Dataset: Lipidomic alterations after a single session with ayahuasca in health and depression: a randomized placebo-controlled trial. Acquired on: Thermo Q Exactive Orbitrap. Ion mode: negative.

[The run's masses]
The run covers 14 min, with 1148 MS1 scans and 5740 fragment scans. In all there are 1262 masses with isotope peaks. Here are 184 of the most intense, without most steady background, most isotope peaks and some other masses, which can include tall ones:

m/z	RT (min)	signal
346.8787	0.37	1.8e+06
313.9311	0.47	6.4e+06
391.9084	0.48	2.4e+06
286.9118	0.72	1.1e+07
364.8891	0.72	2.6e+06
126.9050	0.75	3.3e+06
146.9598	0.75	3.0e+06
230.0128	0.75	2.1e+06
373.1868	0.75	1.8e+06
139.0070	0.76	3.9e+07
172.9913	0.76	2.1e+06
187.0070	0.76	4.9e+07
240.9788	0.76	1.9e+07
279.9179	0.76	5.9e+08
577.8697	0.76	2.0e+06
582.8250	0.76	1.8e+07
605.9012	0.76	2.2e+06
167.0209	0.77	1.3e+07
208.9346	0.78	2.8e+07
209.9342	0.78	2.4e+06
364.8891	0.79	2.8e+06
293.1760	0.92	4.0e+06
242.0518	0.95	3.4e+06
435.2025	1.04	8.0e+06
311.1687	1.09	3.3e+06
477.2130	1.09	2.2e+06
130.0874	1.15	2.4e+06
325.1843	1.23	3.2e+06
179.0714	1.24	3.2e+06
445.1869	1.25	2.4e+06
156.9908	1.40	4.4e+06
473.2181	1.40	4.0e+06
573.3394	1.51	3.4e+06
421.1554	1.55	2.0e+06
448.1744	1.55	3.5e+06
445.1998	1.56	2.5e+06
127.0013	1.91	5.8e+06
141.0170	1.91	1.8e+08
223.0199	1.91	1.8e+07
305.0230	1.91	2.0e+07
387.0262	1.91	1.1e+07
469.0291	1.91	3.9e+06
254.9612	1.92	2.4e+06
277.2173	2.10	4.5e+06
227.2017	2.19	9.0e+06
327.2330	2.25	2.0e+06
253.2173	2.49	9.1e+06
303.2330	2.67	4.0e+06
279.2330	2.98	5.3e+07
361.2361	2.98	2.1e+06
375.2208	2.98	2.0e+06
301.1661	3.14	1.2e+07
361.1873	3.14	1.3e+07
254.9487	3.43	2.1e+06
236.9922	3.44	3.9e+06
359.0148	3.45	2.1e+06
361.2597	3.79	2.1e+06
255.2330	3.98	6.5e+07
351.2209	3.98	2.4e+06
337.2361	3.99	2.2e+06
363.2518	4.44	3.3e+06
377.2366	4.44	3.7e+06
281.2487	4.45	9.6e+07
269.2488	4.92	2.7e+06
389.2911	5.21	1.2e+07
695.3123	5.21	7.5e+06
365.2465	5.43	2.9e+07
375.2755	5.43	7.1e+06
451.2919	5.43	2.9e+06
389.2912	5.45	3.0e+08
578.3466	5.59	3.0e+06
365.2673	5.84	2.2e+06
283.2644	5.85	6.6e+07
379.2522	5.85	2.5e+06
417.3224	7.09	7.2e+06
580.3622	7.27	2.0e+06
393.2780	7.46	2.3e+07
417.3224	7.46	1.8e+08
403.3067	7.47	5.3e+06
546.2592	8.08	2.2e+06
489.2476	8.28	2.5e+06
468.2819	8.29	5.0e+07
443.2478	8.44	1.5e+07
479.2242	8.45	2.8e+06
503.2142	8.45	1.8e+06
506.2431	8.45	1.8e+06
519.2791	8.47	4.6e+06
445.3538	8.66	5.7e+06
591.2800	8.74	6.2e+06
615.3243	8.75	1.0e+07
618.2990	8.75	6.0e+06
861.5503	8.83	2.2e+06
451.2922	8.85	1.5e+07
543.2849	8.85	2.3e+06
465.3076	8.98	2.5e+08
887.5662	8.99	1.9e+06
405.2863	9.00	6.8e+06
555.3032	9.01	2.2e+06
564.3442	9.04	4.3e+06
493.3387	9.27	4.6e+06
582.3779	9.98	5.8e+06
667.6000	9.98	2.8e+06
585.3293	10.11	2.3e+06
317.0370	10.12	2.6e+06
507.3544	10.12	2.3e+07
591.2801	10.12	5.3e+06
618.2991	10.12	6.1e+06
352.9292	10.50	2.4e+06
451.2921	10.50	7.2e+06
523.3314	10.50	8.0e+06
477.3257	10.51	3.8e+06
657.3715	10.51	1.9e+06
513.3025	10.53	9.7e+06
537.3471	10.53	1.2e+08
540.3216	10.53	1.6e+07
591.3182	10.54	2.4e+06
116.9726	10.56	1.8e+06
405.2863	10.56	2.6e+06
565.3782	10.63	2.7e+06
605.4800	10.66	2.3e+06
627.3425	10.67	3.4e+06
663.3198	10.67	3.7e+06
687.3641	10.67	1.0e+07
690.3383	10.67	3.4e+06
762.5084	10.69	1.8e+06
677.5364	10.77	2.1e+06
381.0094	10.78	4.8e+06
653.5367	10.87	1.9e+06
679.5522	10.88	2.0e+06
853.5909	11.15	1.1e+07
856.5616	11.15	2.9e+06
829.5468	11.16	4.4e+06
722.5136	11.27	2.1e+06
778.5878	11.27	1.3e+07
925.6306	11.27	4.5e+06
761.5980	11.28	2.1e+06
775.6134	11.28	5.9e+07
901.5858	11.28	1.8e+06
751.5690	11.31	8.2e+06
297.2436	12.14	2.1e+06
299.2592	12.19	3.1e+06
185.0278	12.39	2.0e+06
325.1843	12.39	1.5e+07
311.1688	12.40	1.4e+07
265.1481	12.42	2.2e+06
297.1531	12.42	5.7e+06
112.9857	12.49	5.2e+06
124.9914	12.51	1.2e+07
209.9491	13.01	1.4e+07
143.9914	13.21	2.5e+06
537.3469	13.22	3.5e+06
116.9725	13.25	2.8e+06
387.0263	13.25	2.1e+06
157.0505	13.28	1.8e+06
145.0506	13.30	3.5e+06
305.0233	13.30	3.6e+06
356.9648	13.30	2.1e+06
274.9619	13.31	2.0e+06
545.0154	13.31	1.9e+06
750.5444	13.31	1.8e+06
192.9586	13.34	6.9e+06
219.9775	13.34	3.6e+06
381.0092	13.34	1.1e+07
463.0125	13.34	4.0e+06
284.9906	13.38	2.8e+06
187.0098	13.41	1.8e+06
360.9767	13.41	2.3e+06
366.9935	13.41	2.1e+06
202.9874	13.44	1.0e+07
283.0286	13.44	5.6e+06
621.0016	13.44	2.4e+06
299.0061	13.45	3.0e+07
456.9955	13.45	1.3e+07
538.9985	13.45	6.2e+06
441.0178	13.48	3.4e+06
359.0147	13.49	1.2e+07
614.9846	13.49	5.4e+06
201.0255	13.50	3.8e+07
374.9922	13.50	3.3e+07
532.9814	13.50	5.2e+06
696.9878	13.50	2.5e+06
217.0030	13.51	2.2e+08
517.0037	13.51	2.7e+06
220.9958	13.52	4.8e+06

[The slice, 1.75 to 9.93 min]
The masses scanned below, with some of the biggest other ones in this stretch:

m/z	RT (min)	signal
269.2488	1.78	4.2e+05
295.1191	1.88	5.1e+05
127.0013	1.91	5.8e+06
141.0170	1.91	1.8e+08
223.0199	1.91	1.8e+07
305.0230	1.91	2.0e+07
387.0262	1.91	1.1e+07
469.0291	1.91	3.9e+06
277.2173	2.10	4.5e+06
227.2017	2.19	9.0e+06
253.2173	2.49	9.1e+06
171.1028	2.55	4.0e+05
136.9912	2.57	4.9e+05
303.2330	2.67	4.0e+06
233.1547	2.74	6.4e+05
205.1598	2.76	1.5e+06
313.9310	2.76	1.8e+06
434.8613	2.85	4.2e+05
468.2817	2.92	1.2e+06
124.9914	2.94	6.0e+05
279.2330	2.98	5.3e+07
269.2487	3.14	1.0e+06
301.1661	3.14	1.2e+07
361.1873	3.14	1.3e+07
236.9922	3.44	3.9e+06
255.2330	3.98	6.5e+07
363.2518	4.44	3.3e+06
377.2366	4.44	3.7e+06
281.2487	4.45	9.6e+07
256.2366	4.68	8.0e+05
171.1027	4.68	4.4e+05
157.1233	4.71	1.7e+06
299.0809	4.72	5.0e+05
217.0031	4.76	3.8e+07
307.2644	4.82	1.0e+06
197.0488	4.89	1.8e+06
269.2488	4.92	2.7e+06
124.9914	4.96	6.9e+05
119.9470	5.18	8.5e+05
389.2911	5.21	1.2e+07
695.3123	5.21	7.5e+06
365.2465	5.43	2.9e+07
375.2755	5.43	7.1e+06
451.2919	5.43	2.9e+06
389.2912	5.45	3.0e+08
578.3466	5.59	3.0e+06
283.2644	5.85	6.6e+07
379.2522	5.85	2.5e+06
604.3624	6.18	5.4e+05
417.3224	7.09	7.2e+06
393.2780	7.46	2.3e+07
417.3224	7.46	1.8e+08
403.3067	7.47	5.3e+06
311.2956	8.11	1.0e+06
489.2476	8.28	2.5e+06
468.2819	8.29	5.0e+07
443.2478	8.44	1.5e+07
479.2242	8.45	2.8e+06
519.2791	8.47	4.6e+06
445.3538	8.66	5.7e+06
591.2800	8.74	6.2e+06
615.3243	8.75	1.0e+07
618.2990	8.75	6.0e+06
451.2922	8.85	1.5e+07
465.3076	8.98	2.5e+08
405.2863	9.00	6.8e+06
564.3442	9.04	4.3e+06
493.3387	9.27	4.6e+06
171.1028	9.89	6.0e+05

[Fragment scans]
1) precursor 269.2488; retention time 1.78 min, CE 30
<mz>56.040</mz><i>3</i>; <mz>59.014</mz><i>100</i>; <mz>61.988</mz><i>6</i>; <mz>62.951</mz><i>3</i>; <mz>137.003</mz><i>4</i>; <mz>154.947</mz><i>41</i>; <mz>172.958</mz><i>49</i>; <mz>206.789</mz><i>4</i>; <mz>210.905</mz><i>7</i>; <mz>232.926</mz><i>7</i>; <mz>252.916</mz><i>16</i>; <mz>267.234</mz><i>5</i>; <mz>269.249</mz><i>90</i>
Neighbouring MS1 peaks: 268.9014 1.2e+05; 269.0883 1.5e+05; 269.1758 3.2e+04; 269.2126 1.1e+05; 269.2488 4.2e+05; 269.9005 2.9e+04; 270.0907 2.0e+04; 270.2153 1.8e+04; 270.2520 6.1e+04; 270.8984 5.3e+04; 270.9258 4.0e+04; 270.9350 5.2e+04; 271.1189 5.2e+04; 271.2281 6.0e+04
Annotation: Tentative composition C17H33O2-. The spectrum may be mixed.

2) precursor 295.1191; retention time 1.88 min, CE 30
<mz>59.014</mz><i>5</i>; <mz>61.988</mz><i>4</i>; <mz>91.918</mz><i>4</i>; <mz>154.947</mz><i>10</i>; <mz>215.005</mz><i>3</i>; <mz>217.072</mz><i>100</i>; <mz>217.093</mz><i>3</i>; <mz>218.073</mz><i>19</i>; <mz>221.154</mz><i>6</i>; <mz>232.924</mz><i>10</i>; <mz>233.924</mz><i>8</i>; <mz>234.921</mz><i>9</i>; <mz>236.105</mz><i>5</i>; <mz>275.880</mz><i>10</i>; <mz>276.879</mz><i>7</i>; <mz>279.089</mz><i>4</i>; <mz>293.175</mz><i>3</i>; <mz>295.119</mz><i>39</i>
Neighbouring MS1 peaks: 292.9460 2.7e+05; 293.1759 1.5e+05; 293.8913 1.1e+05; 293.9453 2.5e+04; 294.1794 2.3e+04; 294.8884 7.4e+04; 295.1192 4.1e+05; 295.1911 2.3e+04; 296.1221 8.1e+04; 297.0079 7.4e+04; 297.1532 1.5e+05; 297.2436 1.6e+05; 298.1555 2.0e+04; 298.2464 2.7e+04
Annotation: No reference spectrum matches. Candidate ion formulas, none certain: C15H19O6- 0.58. Top candidate: [M-H]- of C15H20O6. Assuming C15H19O6-: fragment formulas: 217.072 C9H13O6-, 59.014 C2H3O2-. Losses from the precursor: C6H6 to 217.072.

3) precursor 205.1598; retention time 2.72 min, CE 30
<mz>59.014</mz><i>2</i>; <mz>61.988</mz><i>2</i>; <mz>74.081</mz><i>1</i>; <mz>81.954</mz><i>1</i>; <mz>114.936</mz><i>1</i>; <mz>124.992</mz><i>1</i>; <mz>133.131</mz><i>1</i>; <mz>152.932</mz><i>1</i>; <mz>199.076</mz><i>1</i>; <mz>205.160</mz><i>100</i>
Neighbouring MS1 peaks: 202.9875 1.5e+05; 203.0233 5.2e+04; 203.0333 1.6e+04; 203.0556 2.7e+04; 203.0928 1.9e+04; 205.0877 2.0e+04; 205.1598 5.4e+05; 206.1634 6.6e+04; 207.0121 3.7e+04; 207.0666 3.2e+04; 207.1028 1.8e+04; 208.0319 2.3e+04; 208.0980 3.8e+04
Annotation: Tentative composition C14H21O-. A better scan would help confirm this.

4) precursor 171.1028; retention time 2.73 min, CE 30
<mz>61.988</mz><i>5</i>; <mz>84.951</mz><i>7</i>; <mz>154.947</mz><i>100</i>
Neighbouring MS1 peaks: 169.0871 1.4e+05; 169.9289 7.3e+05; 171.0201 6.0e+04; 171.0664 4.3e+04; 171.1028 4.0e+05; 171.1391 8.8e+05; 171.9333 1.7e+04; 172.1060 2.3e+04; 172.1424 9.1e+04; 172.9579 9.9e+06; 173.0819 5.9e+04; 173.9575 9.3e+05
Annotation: Tentative composition C9H15O3-. Some main peaks are unassigned, so the spectrum may be mixed. The spectrum may be mixed.

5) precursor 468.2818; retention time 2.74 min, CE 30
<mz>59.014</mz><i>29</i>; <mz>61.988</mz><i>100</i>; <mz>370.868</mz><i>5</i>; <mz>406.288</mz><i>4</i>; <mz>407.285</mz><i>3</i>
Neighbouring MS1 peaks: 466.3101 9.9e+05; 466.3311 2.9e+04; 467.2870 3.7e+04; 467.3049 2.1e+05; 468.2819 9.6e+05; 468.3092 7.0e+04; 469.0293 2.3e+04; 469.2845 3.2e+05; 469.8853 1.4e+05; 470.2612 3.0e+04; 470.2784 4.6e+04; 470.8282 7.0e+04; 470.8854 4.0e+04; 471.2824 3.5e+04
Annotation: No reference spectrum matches. Candidate ion formulas, none certain: C21H42NO10- 0.82. Fragments with one fitting formula: 59.014 C2H3O2-.

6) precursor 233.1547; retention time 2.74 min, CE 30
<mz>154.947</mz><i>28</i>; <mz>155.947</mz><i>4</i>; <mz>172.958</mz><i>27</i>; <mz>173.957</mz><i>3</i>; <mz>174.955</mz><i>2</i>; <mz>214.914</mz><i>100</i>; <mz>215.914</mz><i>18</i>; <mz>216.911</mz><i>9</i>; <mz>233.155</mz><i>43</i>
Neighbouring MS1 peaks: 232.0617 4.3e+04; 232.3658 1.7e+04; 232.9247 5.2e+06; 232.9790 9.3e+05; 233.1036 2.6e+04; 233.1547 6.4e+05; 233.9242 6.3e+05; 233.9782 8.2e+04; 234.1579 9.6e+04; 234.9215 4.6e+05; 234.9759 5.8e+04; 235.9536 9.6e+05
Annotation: Likely inorganic or metal-containing ion. The spectrum may be mixed.

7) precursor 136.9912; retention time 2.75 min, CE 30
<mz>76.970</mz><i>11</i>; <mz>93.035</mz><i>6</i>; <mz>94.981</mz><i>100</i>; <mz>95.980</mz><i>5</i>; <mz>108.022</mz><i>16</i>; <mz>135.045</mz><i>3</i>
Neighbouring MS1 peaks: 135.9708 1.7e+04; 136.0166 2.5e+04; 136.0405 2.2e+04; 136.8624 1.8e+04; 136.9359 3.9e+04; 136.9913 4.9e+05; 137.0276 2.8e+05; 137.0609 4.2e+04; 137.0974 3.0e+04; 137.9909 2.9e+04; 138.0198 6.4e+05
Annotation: Likely inorganic or metal-containing ion.

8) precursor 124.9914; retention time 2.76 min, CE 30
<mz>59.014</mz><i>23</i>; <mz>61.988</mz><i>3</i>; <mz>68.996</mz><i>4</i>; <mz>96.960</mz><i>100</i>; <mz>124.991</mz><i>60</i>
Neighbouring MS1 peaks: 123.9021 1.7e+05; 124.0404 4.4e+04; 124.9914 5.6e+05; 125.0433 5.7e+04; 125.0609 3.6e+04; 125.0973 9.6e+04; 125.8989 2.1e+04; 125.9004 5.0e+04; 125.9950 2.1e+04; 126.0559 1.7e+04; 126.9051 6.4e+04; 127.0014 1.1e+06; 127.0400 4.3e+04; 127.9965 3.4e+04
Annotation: [M-H]- of C2H6O4S, probably Ethyl sulfate, CCOS(=O)(=O)O. Class: Organic sulfuric acids and derivatives.
Structure candidates for C2H6O4S [M-H]-, most likely first:
- Ethyl sulfate, CCOS(=O)(=O)O: 0.88
- not listed: 0.12

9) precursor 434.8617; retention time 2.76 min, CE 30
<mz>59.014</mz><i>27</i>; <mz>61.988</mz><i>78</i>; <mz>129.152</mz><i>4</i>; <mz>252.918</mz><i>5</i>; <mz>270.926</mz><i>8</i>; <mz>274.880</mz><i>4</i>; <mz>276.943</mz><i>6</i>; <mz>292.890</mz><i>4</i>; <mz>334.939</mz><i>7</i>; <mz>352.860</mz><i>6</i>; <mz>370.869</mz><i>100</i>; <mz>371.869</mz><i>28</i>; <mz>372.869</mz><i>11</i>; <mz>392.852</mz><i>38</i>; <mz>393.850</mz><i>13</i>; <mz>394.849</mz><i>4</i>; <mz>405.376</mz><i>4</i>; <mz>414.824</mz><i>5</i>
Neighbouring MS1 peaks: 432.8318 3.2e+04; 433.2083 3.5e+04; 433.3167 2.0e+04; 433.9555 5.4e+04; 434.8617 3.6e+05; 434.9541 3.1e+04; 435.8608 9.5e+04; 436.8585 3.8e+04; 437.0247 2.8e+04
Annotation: Likely inorganic or metal-containing ion.

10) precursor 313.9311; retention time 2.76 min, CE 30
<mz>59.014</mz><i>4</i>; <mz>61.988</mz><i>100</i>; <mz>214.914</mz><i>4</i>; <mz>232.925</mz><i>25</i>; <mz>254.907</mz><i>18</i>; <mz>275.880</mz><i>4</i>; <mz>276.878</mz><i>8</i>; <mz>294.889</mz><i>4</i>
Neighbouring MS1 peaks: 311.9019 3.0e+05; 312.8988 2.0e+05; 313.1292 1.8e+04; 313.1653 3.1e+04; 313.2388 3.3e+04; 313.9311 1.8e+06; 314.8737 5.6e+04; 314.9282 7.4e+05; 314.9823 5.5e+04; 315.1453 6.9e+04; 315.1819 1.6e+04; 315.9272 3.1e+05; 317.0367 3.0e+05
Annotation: Likely inorganic or metal-containing ion.

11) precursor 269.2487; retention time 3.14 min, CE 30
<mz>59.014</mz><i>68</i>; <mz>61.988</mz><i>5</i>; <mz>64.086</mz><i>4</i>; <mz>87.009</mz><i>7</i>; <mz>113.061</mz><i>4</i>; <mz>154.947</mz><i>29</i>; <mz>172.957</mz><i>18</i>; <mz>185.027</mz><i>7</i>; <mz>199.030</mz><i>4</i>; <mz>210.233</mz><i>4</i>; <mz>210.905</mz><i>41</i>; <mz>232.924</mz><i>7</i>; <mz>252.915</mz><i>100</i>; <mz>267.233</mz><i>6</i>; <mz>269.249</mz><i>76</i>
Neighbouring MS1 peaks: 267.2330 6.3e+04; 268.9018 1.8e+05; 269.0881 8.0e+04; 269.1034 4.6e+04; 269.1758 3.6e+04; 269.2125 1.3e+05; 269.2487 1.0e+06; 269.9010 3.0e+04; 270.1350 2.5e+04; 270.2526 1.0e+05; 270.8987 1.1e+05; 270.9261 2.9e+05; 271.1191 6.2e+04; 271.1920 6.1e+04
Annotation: Assigned ions: 113.061 C6H9O2-, 59.014 C2H3O2-. Ion C17H33O2-, likely [M-H]- of C17H34O2; structure open.

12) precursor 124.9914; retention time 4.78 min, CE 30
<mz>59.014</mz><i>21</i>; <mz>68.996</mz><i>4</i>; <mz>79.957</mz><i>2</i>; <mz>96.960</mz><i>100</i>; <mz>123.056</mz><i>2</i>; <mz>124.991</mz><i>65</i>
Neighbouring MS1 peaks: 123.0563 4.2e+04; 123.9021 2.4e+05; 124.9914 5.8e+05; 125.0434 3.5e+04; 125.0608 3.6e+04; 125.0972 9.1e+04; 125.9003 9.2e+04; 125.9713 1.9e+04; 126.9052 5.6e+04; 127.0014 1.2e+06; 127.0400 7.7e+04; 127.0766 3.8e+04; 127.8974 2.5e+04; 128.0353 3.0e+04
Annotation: [M-H]- of C2H6O4S, probably Ethyl sulfate, CCOS(=O)(=O)O.
Structure candidates for C2H6O4S [M-H]-, most likely first:
- Ethyl sulfate, CCOS(=O)(=O)O: 0.88
- not listed: 0.12

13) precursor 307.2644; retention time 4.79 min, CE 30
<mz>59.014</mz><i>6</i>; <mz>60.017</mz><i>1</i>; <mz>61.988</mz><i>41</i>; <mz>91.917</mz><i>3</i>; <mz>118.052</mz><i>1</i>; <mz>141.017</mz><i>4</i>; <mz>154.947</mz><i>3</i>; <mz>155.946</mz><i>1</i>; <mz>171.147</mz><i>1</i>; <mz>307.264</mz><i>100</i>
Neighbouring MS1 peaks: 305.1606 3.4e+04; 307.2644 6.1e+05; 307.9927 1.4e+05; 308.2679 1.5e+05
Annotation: Tentative composition C20H35O2-.

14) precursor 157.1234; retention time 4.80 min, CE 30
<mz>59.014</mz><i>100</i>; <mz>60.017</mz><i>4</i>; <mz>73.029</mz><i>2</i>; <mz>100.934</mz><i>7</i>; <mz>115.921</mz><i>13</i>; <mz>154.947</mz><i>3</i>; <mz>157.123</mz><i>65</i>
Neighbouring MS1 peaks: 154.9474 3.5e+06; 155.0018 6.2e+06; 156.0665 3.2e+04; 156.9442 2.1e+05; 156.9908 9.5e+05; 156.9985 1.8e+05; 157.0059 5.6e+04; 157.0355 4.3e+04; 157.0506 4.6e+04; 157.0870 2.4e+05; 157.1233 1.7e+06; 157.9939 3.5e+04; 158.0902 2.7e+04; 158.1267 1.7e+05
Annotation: [M-H]- of C9H18O2; best candidate, uncertain: Heptyl acetate, CCCCCCCOC(C)=O. The spectrum may be mixed.
Structure candidates for C9H18O2 [M-H]-, most likely first:
- Heptyl acetate, CCCCCCCOC(C)=O: 0.66
- not listed: 0.34

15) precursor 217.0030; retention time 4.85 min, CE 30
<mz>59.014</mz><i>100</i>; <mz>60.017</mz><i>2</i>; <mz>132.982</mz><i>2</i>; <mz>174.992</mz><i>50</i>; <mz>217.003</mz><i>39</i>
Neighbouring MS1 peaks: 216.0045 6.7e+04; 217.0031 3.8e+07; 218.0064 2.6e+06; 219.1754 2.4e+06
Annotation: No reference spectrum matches. No formula scored well. Losses from the precursor: C2H2O to 174.992. Fragments with one fitting formula: 59.014 C2H3O2-.

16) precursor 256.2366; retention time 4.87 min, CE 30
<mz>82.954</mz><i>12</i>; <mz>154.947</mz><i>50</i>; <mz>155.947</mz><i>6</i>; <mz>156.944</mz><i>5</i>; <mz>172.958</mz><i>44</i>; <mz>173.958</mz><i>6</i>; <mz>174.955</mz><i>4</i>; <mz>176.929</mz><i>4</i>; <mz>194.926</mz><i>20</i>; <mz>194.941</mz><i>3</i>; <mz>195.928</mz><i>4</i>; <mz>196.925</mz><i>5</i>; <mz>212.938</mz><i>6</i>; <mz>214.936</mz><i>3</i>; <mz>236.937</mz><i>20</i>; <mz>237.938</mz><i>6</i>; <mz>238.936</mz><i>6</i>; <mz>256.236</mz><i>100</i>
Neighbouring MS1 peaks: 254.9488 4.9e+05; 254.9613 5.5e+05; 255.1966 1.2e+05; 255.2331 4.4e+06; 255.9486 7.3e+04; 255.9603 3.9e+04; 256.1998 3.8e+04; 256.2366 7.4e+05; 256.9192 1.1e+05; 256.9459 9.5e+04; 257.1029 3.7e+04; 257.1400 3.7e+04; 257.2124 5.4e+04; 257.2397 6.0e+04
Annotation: Composition C16H31O2-; not identified further. What was isolated is the M+1 isotope of that ion.

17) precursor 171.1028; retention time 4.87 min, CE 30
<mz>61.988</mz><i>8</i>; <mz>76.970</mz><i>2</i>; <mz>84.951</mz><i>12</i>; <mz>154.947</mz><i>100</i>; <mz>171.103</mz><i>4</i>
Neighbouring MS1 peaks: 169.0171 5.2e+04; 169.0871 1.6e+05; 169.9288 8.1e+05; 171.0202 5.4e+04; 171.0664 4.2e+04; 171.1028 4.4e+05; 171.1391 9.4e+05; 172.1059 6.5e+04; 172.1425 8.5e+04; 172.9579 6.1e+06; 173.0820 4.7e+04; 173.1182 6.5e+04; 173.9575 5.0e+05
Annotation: Tentative composition C9H15O3-. Some main peaks are unassigned, so the spectrum may be mixed. The spectrum may be mixed.

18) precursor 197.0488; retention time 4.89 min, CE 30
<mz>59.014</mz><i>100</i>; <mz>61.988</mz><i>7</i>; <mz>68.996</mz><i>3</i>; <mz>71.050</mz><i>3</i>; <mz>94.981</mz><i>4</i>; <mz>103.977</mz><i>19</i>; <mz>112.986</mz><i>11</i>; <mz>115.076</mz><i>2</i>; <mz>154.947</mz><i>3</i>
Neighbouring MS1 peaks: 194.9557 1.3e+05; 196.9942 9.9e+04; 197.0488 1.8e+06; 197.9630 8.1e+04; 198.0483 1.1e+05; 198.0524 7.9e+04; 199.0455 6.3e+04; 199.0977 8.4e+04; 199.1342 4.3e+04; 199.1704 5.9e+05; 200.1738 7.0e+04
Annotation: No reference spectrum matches. Candidate ion formulas, none certain: C6H13O5S- 0.73. Top candidate: [M-H]- of C6H14O5S. Fragments with one fitting formula: 59.014 C2H3O2-.

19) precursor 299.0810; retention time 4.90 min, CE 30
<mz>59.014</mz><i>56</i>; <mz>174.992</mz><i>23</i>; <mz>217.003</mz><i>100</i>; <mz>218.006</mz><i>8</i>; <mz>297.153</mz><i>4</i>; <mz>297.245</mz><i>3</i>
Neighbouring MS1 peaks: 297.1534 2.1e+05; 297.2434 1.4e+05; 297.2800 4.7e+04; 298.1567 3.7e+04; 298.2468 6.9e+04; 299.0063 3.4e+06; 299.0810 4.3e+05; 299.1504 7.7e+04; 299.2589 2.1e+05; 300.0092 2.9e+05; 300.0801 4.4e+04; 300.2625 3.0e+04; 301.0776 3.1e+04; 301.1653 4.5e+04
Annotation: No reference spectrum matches. Candidate ion formulas, none certain: C10H19O8S- 0.90. Fragments with one fitting formula: 59.014 C2H3O2-. The spectrum may be mixed.

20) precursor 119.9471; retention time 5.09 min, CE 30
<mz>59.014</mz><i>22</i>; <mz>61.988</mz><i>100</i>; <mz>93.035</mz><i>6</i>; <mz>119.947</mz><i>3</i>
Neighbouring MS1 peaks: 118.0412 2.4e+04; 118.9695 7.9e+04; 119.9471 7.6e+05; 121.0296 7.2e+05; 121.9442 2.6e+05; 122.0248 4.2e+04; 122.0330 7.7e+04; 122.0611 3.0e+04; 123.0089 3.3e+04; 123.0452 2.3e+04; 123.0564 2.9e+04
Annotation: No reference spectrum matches. No formula scored well.

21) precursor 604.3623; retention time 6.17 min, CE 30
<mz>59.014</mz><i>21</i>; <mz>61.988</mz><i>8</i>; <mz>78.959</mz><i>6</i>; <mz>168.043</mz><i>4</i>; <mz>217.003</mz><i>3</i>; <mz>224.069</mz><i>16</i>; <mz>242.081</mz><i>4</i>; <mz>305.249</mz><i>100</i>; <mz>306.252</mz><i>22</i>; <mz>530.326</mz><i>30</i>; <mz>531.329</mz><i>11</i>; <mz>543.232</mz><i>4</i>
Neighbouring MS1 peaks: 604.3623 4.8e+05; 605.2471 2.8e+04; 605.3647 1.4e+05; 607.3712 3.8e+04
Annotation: Ion C30H55NO9P-, likely [M+CH3COO]- of C28H52NO7P; structure open.

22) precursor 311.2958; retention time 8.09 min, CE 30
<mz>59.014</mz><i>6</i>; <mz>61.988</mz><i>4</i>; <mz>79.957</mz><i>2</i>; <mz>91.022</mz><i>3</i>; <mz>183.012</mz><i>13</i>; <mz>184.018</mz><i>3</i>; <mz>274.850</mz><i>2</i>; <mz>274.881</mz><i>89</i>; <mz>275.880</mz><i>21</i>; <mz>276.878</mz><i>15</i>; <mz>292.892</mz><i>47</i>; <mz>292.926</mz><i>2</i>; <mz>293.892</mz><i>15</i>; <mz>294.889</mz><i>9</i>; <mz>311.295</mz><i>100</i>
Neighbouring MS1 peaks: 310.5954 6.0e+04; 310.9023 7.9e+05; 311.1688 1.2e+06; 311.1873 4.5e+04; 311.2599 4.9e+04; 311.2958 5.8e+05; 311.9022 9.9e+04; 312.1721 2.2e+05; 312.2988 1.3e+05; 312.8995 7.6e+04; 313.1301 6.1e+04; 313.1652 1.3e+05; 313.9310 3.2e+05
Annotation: Tentative composition C20H39O2-. The spectrum may be mixed.

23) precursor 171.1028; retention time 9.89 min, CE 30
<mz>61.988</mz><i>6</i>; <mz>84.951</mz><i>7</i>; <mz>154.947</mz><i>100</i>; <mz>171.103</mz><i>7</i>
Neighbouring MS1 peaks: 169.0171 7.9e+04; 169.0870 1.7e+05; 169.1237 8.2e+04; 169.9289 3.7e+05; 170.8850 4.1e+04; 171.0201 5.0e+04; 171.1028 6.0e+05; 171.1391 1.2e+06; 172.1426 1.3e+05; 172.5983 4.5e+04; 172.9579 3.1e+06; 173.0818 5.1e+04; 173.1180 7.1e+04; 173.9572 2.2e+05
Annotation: Tentative composition C9H15O3-. Some main peaks are unassigned, so the spectrum may be mixed. The spectrum may be mixed.

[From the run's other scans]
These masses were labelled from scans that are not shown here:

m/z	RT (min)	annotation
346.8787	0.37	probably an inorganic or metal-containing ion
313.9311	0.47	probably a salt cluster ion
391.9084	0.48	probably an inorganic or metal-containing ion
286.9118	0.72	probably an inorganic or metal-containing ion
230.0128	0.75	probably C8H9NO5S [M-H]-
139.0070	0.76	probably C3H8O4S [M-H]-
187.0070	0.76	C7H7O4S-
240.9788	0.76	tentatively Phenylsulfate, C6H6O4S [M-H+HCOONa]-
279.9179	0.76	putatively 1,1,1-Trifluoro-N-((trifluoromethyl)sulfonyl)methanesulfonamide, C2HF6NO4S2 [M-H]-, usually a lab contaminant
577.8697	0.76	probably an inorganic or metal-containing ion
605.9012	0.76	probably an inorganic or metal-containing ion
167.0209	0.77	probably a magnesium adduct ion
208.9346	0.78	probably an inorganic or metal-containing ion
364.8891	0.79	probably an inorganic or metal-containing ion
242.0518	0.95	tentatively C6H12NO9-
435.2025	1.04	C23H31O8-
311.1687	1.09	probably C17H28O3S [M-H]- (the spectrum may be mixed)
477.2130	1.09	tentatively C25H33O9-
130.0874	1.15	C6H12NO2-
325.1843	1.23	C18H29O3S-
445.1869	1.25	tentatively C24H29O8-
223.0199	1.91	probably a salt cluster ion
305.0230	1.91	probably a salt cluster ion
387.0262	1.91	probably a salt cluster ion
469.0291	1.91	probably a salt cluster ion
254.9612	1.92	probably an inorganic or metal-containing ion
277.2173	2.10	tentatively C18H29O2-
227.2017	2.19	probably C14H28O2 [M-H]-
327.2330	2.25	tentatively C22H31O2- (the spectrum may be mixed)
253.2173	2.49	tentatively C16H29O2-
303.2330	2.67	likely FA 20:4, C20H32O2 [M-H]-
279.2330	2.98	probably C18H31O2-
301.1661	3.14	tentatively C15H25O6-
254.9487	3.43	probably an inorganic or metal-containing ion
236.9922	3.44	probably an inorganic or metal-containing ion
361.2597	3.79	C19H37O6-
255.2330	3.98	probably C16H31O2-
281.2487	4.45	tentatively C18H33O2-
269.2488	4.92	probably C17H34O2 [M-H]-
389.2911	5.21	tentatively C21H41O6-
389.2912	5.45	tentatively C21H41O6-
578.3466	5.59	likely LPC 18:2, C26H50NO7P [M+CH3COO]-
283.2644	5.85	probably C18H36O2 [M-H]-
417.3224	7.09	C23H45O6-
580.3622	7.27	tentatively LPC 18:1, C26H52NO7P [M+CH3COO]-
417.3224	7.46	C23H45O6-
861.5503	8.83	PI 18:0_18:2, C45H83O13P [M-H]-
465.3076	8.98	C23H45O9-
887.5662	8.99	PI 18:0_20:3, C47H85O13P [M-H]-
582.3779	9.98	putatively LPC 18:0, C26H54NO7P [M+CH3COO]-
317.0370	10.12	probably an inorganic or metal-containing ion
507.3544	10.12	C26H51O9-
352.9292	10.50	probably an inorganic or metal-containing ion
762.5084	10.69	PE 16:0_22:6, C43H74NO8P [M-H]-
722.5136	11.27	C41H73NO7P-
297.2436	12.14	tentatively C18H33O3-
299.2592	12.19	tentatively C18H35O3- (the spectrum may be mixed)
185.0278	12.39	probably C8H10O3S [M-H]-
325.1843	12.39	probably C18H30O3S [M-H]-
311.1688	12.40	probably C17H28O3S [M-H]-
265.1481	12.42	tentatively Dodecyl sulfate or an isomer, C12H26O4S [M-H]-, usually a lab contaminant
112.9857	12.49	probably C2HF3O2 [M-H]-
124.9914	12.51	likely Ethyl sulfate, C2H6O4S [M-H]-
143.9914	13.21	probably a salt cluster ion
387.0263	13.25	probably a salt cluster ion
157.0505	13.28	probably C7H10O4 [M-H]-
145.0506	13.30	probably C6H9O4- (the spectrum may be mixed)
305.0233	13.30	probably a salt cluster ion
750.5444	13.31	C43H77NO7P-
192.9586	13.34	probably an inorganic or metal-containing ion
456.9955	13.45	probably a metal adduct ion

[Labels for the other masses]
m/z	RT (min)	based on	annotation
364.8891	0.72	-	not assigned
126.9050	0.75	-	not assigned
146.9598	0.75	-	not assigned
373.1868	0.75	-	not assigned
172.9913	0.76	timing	probably [M-H]- of the molecule that gives 240.9788 (tentatively Phenylsulfate)
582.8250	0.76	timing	probably [2M+Na-2H]- of the molecule that gives 279.9179 (C2HF6NO4S2), usually a lab contaminant
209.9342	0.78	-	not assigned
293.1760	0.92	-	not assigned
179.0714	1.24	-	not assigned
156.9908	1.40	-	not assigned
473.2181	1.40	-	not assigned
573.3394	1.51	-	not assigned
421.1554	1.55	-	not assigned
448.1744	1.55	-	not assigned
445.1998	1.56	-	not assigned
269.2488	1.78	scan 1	tentatively C17H33O2- (the spectrum may be mixed)
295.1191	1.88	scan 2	not assigned
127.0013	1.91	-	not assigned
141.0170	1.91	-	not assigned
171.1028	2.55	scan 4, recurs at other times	tentatively C9H15O3- (the spectrum may be mixed) (perhaps background, or a peak's tail)
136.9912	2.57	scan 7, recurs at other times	probably an inorganic or metal-containing ion (perhaps background, or a peak's tail)
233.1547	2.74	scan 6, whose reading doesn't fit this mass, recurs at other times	not assigned (perhaps background, or a peak's tail)
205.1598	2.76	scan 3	tentatively C14H21O-
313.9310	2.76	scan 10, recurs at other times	probably an inorganic or metal-containing ion (perhaps background, or a peak's tail)
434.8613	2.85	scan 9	probably an inorganic or metal-containing ion
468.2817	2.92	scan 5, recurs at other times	not assigned (perhaps background, or a peak's tail)
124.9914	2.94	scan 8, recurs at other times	likely Ethyl sulfate, C2H6O4S [M-H]- (perhaps background, or a peak's tail)
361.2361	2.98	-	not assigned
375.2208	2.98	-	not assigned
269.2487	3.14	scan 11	probably C17H34O2 [M-H]-
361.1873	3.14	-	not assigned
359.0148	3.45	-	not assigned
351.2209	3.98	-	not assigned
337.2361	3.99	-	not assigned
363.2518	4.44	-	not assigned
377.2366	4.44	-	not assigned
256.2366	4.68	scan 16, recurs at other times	perhaps an isotope peak of C16H31O2- (perhaps background, or a peak's tail)
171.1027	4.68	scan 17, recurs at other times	tentatively C9H15O3- (the spectrum may be mixed) (perhaps background, or a peak's tail)
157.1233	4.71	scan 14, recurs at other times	tentatively Heptyl acetate, C9H18O2 [M-H]- (the spectrum may be mixed) (perhaps background, or a peak's tail)
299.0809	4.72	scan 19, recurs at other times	not assigned (perhaps background, or a peak's tail)
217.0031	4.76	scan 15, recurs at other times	not assigned (perhaps background, or a peak's tail)
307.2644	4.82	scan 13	tentatively C20H35O2-
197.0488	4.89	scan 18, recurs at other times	not assigned (perhaps background, or a peak's tail)
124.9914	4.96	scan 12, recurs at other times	likely Ethyl sulfate, C2H6O4S [M-H]- (perhaps background, or a peak's tail)
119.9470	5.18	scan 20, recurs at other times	not assigned (perhaps background, or a peak's tail)
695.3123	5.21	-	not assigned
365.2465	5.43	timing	probably [M+Cl]- of the molecule that gives 389.2912 (tentatively C19H38O4)
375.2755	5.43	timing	probably [M+HCOO]- of the molecule that gives 389.2912 (tentatively C19H38O4)
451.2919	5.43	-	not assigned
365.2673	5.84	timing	probably [M-H+CH3COONa]- of the molecule that gives 283.2644 (C18H36O2)
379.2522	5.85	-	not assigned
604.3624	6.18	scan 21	probably C28H52NO7P [M+CH3COO]-
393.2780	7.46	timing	probably [M+Cl]- of the molecule that gives 417.3224 (C21H42O4)
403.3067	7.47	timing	probably [M+HCOO]- of the molecule that gives 417.3224 (C21H42O4)
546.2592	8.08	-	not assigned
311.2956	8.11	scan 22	tentatively C20H39O2- (the spectrum may be mixed)
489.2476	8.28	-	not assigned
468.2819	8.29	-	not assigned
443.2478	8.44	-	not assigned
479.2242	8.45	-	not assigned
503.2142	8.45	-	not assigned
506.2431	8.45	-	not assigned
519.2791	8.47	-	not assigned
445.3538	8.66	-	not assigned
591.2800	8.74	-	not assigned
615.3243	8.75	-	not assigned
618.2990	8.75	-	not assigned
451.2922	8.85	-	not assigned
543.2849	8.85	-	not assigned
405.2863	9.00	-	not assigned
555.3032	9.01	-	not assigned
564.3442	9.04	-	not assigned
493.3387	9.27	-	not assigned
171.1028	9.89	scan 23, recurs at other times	tentatively C9H15O3- (the spectrum may be mixed) (perhaps background, or a peak's tail)
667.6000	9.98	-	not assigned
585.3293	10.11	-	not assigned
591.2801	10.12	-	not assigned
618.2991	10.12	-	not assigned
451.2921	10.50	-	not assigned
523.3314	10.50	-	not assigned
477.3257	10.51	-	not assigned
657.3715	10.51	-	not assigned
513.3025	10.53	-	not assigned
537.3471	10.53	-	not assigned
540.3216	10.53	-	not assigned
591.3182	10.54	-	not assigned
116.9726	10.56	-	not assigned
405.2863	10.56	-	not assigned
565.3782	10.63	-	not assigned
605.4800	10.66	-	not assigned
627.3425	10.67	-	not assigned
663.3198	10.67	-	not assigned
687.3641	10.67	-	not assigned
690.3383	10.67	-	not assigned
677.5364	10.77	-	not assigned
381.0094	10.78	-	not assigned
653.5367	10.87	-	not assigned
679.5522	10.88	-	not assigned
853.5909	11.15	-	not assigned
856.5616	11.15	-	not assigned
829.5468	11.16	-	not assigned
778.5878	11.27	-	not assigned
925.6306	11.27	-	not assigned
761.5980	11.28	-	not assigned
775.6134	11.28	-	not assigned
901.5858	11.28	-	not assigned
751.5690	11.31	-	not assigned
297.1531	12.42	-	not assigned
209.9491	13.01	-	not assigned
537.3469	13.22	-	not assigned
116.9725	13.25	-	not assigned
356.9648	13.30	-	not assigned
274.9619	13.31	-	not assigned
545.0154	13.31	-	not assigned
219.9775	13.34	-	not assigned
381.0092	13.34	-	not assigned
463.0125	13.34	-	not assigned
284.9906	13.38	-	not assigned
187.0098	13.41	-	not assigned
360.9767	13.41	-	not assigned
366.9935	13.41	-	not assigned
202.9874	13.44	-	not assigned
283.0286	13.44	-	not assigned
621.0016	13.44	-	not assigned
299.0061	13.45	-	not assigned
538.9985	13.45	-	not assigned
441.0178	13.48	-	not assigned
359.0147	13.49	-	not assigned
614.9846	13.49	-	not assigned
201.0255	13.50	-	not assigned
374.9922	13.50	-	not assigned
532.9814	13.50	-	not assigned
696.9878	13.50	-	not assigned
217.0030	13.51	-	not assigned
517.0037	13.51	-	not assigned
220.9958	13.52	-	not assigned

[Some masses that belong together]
- At 0.76 min, 2 masses probably come from one molecule, putatively 1,1,1-Trifluoro-N-((trifluoromethyl)sulfonyl)methanesulfonamide (C2HF6NO4S2), usually a lab contaminant: 279.9179 [M-H]- and 582.8250 [2M+Na-2H]-.
- At 0.76 min, 2 masses probably come from one molecule, tentatively Phenylsulfate (C6H6O4S): 240.9788 [M-H+HCOONa]- and 172.9913 [M-H]-.
- At 5.45 min, 3 masses probably come from one molecule, C19H38O4: 389.2912 [M+CH3COO]-, 375.2755 [M+HCOO]- and 365.2465 [M+Cl]-.
- At 5.85 min, 2 masses probably come from one molecule, C18H36O2: 283.2644 [M-H]- and 365.2673 [M-H+CH3COONa]-.
- At 7.46 min, 3 masses probably come from one molecule, C21H42O4: 417.3224 [M+CH3COO]-, 403.3067 [M+HCOO]- and 393.2780 [M+Cl]-.